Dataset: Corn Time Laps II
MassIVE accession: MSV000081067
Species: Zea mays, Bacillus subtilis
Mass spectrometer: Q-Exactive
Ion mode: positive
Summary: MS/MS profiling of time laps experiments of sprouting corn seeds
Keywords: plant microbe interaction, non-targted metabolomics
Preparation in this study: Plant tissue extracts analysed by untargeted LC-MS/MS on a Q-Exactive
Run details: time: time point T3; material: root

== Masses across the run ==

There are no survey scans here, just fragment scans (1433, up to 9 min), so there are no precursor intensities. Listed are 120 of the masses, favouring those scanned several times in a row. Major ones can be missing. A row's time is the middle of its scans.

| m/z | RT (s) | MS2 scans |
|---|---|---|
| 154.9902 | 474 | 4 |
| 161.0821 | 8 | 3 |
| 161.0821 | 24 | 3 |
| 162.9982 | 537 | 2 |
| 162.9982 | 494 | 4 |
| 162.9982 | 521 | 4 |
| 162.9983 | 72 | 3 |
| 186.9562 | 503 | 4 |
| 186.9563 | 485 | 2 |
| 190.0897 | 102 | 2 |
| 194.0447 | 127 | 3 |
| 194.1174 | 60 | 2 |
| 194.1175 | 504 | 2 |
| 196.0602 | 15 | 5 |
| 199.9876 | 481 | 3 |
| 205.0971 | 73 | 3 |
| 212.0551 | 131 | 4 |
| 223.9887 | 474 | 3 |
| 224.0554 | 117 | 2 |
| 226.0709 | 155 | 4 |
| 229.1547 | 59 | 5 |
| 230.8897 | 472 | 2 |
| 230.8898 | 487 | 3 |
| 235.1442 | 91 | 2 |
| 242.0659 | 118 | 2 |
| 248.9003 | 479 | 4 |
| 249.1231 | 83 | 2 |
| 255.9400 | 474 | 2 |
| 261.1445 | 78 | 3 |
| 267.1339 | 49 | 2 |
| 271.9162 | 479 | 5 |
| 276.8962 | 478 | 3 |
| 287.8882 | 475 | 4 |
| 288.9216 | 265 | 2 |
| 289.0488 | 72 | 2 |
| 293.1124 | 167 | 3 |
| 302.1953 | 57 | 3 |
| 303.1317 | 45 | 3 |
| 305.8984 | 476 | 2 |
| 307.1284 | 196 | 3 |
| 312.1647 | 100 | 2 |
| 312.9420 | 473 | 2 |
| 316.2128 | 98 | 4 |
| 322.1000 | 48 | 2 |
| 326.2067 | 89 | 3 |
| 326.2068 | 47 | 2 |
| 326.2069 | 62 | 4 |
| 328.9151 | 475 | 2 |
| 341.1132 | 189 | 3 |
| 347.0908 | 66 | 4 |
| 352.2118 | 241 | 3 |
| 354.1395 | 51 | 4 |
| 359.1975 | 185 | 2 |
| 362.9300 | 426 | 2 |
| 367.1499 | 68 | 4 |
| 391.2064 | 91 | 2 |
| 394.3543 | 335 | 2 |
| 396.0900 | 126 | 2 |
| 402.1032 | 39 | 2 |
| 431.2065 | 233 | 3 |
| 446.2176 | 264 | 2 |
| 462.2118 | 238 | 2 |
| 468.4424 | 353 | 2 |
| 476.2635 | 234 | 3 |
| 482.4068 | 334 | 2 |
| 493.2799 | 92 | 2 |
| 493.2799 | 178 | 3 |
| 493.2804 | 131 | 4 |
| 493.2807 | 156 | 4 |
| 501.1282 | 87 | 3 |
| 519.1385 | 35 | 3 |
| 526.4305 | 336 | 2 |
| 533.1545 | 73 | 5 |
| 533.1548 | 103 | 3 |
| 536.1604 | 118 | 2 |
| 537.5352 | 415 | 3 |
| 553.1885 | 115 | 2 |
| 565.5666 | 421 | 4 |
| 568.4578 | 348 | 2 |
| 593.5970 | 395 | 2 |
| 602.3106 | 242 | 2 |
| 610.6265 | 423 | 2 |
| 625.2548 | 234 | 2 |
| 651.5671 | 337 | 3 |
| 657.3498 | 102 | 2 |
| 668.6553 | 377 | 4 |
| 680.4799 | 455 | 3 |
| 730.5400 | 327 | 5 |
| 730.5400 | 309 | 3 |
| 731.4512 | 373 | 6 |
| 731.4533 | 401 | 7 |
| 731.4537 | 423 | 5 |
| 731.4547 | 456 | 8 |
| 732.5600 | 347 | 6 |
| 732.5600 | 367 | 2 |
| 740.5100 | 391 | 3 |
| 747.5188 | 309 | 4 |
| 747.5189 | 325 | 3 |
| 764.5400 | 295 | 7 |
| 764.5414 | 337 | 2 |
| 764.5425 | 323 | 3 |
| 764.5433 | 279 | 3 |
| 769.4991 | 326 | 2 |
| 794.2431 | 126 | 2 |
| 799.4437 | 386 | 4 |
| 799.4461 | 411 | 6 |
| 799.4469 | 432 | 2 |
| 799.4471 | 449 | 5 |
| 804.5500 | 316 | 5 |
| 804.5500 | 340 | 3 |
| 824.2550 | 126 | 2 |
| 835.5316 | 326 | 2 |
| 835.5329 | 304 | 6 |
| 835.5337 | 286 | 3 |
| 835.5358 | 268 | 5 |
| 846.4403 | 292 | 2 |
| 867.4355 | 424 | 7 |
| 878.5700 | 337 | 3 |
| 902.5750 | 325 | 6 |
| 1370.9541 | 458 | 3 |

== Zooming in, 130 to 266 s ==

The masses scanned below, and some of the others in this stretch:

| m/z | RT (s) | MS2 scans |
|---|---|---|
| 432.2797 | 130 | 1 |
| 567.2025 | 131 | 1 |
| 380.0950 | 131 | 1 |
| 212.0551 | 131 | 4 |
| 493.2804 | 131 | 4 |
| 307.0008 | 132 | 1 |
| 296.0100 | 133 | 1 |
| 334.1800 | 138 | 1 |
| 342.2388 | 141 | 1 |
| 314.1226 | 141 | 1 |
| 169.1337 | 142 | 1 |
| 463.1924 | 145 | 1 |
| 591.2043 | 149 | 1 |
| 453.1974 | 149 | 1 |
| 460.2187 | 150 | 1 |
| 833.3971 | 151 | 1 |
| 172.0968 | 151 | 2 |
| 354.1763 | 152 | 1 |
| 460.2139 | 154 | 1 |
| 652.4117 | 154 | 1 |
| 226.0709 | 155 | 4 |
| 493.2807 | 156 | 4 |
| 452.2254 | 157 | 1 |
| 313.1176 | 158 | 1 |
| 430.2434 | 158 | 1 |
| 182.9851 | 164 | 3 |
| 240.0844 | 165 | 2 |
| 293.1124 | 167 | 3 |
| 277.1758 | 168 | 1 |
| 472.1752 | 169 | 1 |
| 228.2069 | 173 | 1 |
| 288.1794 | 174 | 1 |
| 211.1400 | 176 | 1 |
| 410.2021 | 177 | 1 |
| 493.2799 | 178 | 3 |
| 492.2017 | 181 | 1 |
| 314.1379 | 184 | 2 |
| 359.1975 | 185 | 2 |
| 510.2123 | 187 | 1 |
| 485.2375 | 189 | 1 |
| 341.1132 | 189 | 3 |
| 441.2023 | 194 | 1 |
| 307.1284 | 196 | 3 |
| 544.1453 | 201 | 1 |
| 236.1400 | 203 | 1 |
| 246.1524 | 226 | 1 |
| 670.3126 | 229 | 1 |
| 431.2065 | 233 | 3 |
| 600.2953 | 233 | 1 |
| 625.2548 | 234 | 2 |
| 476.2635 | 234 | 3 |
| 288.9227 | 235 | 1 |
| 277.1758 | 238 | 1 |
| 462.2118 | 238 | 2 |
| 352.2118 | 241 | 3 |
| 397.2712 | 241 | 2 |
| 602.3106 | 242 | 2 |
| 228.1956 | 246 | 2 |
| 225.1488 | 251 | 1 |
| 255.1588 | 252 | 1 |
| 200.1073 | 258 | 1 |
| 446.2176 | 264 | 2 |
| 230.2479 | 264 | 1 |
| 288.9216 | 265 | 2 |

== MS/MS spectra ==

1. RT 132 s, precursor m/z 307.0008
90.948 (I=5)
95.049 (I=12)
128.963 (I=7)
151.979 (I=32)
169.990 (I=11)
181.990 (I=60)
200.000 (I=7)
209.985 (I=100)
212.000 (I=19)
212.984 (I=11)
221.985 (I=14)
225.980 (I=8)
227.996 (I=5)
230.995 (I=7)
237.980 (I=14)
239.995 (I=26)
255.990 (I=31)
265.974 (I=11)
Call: Likely iron adduct ion: FeC11H11N2O5+.

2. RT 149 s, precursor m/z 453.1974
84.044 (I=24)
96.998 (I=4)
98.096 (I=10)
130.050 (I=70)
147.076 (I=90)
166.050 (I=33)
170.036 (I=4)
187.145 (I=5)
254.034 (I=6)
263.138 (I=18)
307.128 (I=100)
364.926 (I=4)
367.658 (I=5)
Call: Ion C20H29N4O8+, likely [M+H]+ of C20H28N4O8; structure open.
Candidates for C20H28N4O8 [M+H]+, with the chance of each:
- NC(=O)CCC(NC(=O)CCCCCN=CC=C1C=C(C(=O)O)NC(C(=O)O)C1)C(=O)O (in silico): 0.10
- other: 0.90

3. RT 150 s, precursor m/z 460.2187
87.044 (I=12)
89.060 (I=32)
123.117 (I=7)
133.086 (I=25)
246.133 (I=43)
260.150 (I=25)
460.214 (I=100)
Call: By mass alone: 133.086 C6H13O3+, 123.117 C9H15+, 89.060 C4H9O2+, 87.044 C4H7O2+. Tentative formulas, best first: C21H34NO10+ 0.59; C22H38NO5S2+ 0.14. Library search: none.

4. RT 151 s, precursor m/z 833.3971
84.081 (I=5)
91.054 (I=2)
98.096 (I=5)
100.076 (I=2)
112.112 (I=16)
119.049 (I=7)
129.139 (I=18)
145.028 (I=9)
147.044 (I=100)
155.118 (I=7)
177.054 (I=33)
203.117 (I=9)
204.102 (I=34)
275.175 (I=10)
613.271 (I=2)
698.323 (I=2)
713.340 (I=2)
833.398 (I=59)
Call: By mass alone: 155.118 C8H15N2O+, 129.139 C7H17N2+, 112.112 C7H14N+, 98.096 C6H12N+. No formula scored well. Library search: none.

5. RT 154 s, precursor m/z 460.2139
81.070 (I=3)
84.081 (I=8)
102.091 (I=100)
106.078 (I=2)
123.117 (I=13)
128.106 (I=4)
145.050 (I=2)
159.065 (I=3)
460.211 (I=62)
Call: By mass alone: 123.117 C9H15+, 102.091 C5H12NO+, 84.081 C5H10N+. Tentative formulas, best first: C25H34NO5S+ 0.41. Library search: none.

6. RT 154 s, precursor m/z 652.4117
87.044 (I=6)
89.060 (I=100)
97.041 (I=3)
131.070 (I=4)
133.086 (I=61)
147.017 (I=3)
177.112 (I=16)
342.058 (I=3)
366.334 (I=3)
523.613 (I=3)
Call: Likely HO-PEG14-OH, OCCOCCOCCOCCOCCOCCOCCOCCOCCOCCOCCOCCOCCOCCO (C28H58O15, [M+NH4]+). Likely class: Organooxygen compounds.
Candidates for C28H58O15 [M+NH4]+, with the chance of each:
- HO-PEG14-OH, OCCOCCOCCOCCOCCOCCOCCOCCOCCOCCOCCOCCOCCOCCO: 0.86
- other: 0.14

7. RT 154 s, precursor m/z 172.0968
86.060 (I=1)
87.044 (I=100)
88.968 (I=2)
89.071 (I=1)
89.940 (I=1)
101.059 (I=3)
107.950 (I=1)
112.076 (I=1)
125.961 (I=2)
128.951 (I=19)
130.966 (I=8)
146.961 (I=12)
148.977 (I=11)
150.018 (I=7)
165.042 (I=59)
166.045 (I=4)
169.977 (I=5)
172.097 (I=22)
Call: Ion formula probably C8H14NO3+. May be an in-source fragment.

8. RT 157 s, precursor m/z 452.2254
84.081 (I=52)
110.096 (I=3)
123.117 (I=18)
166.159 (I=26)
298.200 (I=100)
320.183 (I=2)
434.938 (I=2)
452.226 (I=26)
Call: Tentatively COC(=O)CCC(=O)OCCN1C(C)(C)CC(OC(=O)CCC(=O)OC)CC1(C)C (C21H35NO8, [M+Na]+).
Candidates for C21H35NO8 [M+Na]+, with the chance of each:
- COC(=O)CCC(=O)OCCN1C(C)(C)CC(OC(=O)CCC(=O)OC)CC1(C)C: 0.52
- other: 0.48

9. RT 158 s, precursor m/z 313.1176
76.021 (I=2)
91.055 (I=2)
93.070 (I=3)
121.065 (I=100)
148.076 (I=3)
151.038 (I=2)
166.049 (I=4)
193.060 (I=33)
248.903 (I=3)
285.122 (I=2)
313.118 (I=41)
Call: Ion C17H17N2O4+, likely [M+H]+ of C17H16N2O4; structure open. This scan alone may not settle the call.
Candidates for C17H16N2O4 [M+H]+, with the chance of each:
- COc1cccc(CNC(=O)Cn2c(=O)oc3ccccc32)c1: 0.23
- other: 0.77

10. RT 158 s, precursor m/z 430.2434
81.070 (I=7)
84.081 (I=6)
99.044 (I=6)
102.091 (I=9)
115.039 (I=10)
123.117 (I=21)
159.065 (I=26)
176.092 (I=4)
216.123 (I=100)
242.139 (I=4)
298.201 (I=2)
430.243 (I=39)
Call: Comes out with scan 8, and the two masses fit one molecule, C21H35NO8, as [M+Na]+ there and [M+H]+ here. Likely COC(=O)CCC(=O)OCCN1C(C)(C)CC(OC(=O)CCC(=O)OC)CC1(C)C (C21H35NO8, [M+H]+).
Candidates for C21H35NO8 [M+H]+, with the chance of each:
- COC(=O)CCC(=O)OCCN1C(C)(C)CC(OC(=O)CCC(=O)OC)CC1(C)C: 0.78
- other: 0.22

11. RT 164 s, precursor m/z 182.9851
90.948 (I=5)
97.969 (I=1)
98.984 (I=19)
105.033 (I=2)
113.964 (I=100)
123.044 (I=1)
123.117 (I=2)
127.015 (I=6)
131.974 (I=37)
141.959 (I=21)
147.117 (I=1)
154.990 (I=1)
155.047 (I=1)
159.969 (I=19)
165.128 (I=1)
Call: Reads as inorganic or metal-containing ion.

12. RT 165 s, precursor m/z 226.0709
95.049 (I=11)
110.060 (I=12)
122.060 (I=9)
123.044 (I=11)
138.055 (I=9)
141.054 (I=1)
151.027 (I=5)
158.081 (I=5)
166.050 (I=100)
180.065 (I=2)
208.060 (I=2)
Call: Neutral losses: C2H4O2 to 166.050. Tentatively HDMBOA, COc1ccc2c(c1)OC(O)C(=O)N2OC (C10H11NO5, [M+H]+).
Candidates for C10H11NO5 [M+H]+, with the chance of each:
- HDMBOA, COc1ccc2c(c1)OC(O)C(=O)N2OC: 0.65
- 4-hydroxy-2,7-dimethoxy-1,4-benzoxazin-3-one, COc1ccc2c(c1)OC(OC)C(=O)N2O: 0.04
- COC(=O)C(=O)Nc1cc(OC)ccc1O (in silico): 0.03
- other: 0.28

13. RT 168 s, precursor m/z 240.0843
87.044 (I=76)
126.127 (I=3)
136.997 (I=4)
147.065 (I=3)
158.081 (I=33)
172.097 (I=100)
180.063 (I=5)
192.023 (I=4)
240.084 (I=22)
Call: Ion formula probably C9H15NNaO5+. Another ion of the same compound would help confirm this.

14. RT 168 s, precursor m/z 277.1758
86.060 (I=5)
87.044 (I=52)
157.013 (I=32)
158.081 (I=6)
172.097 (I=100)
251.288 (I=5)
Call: Ion formula probably C12H25N2O5+.

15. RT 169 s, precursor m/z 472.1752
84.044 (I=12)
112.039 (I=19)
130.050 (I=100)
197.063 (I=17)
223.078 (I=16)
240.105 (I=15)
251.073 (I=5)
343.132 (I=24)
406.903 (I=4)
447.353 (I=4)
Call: Neutral losses: C5H7NO3 to 343.132. Ion formula probably C20H30N3O8S+.

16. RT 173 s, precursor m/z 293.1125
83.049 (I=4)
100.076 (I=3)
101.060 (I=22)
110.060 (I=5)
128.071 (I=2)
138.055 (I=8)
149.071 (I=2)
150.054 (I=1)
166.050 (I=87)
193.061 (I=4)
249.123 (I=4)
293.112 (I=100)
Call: By mass alone: 138.055 C7H8NO2+, 110.060 C6H8NO+, 101.060 C5H9O2+. Tentative formulas, best first: C14H17N2O5+ 0.84. If right, neutral C14H16N2O5, [M+H]+. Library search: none.

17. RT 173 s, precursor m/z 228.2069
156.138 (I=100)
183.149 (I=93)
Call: Neutral losses: C2H7N to 183.149. Ion formula probably C12H26N3O+.

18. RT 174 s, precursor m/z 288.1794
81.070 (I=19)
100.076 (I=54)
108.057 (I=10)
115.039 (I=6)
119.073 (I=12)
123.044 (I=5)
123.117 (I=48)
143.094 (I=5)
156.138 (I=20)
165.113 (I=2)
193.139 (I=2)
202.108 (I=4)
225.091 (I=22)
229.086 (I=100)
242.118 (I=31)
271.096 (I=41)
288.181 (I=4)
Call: Neutral losses: C5H8O4 to 156.138. By mass alone: 156.138 C9H18NO+, 123.117 C9H15+, 115.039 C5H7O3+, 100.076 C5H10NO+, 81.070 C6H9+. No formula scored well. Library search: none.

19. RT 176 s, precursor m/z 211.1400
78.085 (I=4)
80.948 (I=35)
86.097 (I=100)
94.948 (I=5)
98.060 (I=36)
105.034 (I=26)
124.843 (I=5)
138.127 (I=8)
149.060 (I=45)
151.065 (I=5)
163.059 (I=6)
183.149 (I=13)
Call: By mass alone: 138.127 C9H16N+, 86.097 C5H12N+. No formula scored well. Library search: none.

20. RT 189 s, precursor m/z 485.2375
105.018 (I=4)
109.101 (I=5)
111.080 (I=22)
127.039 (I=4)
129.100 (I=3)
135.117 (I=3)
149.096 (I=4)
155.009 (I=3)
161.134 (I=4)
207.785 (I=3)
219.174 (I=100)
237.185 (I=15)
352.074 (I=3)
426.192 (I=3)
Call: Ion C24H37O10+, likely [M+H]+ of C24H36O10; structure open. Likely class: Prenol lipids.

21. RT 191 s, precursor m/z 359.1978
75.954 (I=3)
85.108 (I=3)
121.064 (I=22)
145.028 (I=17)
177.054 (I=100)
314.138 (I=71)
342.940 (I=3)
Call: Tentative formulas, best first: C20H27N2O4+ 0.18. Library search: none.

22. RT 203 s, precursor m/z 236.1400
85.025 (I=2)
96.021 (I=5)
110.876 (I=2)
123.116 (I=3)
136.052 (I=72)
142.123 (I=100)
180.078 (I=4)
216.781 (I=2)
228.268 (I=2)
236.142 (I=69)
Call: By mass alone: 142.123 C8H16NO+. Tentative formulas, best first: C12H18N3O2+ 0.15. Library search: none.

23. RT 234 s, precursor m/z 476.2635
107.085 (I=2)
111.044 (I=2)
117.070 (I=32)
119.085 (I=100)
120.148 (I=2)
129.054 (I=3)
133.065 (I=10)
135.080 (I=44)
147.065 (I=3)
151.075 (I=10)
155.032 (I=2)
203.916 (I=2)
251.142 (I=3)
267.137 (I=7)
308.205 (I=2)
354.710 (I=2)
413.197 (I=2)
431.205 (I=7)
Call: Ion formula probably C26H38NO7+.

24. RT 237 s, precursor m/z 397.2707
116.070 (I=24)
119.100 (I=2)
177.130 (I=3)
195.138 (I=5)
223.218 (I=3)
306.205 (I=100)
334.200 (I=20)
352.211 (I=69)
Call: By mass alone: 116.070 C5H10NO2+. Tentative formulas, best first: C21H37N2O5+ 0.26. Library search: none.

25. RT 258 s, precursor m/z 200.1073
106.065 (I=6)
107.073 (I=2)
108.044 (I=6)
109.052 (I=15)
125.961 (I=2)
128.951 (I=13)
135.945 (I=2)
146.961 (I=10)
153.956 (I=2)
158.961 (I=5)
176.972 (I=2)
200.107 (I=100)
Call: Ion C13H14NO+, likely [M+H]+ of C13H13NO; structure open.

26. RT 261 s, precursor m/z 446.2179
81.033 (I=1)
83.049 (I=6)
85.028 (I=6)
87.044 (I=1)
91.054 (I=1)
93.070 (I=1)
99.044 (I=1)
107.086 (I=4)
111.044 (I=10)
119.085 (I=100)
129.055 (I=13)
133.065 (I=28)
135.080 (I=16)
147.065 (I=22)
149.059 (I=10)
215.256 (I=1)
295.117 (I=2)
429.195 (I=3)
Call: Ion formula probably C24H32NO7+. Another ion of the same compound would help confirm this.

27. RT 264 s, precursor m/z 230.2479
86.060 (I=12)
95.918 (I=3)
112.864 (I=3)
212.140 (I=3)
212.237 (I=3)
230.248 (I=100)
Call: Neutral losses: H2O to 212.237. Ion formula C14H32NO+; adduct and structure open.

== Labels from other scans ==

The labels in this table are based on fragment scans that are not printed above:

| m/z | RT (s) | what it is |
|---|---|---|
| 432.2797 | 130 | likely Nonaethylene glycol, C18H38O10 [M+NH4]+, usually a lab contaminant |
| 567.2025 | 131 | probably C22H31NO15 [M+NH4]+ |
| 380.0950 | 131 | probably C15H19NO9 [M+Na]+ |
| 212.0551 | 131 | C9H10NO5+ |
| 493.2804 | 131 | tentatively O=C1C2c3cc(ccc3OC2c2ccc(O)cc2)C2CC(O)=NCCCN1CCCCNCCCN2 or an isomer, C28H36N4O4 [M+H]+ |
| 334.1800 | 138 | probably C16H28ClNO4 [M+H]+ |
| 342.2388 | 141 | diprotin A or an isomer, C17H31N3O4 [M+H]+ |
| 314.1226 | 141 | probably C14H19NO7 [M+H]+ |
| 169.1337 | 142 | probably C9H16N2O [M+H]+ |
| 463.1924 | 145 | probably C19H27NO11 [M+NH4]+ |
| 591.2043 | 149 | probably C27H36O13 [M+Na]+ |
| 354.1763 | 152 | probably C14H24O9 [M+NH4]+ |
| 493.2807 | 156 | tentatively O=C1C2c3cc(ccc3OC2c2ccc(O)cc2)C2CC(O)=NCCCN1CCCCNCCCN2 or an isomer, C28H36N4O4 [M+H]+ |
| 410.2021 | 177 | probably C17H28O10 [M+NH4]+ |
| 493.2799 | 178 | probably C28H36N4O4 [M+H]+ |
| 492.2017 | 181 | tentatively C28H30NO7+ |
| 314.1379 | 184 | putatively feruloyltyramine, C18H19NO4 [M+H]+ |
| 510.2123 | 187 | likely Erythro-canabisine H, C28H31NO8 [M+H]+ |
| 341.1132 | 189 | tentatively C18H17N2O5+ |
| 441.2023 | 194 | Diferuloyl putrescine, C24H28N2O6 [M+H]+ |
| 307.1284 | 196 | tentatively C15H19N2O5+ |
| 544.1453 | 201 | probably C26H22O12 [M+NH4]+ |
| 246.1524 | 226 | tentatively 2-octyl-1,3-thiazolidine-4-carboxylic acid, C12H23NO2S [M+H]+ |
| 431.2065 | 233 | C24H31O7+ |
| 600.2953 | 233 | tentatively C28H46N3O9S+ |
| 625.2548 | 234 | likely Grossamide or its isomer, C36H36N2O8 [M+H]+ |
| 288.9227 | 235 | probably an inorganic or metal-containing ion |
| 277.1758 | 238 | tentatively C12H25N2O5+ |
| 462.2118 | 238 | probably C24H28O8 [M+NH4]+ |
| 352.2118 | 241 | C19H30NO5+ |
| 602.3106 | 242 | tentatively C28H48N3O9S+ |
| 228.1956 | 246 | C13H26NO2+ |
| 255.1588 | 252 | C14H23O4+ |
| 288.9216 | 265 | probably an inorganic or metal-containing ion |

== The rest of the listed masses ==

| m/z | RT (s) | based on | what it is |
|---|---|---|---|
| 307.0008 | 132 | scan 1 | probably an iron adduct ion |
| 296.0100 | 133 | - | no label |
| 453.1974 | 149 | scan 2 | probably C20H28N4O8 [M+H]+ |
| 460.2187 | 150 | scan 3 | no label |
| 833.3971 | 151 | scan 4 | no label |
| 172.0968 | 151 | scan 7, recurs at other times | tentatively C8H14NO3+ (perhaps background, or a peak's tail) |
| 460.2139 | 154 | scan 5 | no label |
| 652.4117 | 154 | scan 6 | likely HO-PEG14-OH, C28H58O15 [M+NH4]+, usually a lab contaminant |
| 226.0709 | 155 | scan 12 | tentatively HDMBOA, C10H11NO5 [M+H]+ |
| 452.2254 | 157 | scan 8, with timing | probably [M+Na]+ of the molecule that gives 430.2434 (C21H35NO8), usually a lab contaminant |
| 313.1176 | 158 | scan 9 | probably C17H16N2O4 [M+H]+ |
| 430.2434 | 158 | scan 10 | likely COC(=O)CCC(=O)OCCN1C(C)(C)CC(OC(=O)CCC(=O)OC)CC1(C)C, C21H35NO8 [M+H]+, usually a lab contaminant |
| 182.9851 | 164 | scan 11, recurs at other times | probably an inorganic or metal-containing ion (perhaps background, or a peak's tail) |
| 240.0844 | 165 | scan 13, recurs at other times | tentatively C9H15NNaO5+ (perhaps background, or a peak's tail) |
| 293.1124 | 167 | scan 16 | no label |
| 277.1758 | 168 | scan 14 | tentatively C12H25N2O5+ |
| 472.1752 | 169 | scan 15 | tentatively C20H30N3O8S+ |
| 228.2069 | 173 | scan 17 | tentatively C12H26N3O+ |
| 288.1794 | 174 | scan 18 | no label |
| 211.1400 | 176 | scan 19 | no label |
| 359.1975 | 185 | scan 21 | no label |
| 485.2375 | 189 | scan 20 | probably C24H36O10 [M+H]+ |
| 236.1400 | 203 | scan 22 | no label |
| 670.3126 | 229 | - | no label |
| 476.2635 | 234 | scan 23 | tentatively C26H38NO7+ |
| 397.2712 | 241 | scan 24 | no label |
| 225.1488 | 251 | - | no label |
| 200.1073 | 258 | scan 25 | probably C13H13NO [M+H]+ |
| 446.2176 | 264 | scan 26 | tentatively C24H32NO7+ |
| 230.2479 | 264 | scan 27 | probably C14H32NO+ |

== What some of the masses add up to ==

- At 158 s, 2 masses probably come from one molecule, likely COC(=O)CCC(=O)OCCN1C(C)(C)CC(OC(=O)CCC(=O)OC)CC1(C)C (C21H35NO8), usually a lab contaminant: 430.2434 [M+H]+ and 452.2254 [M+Na]+.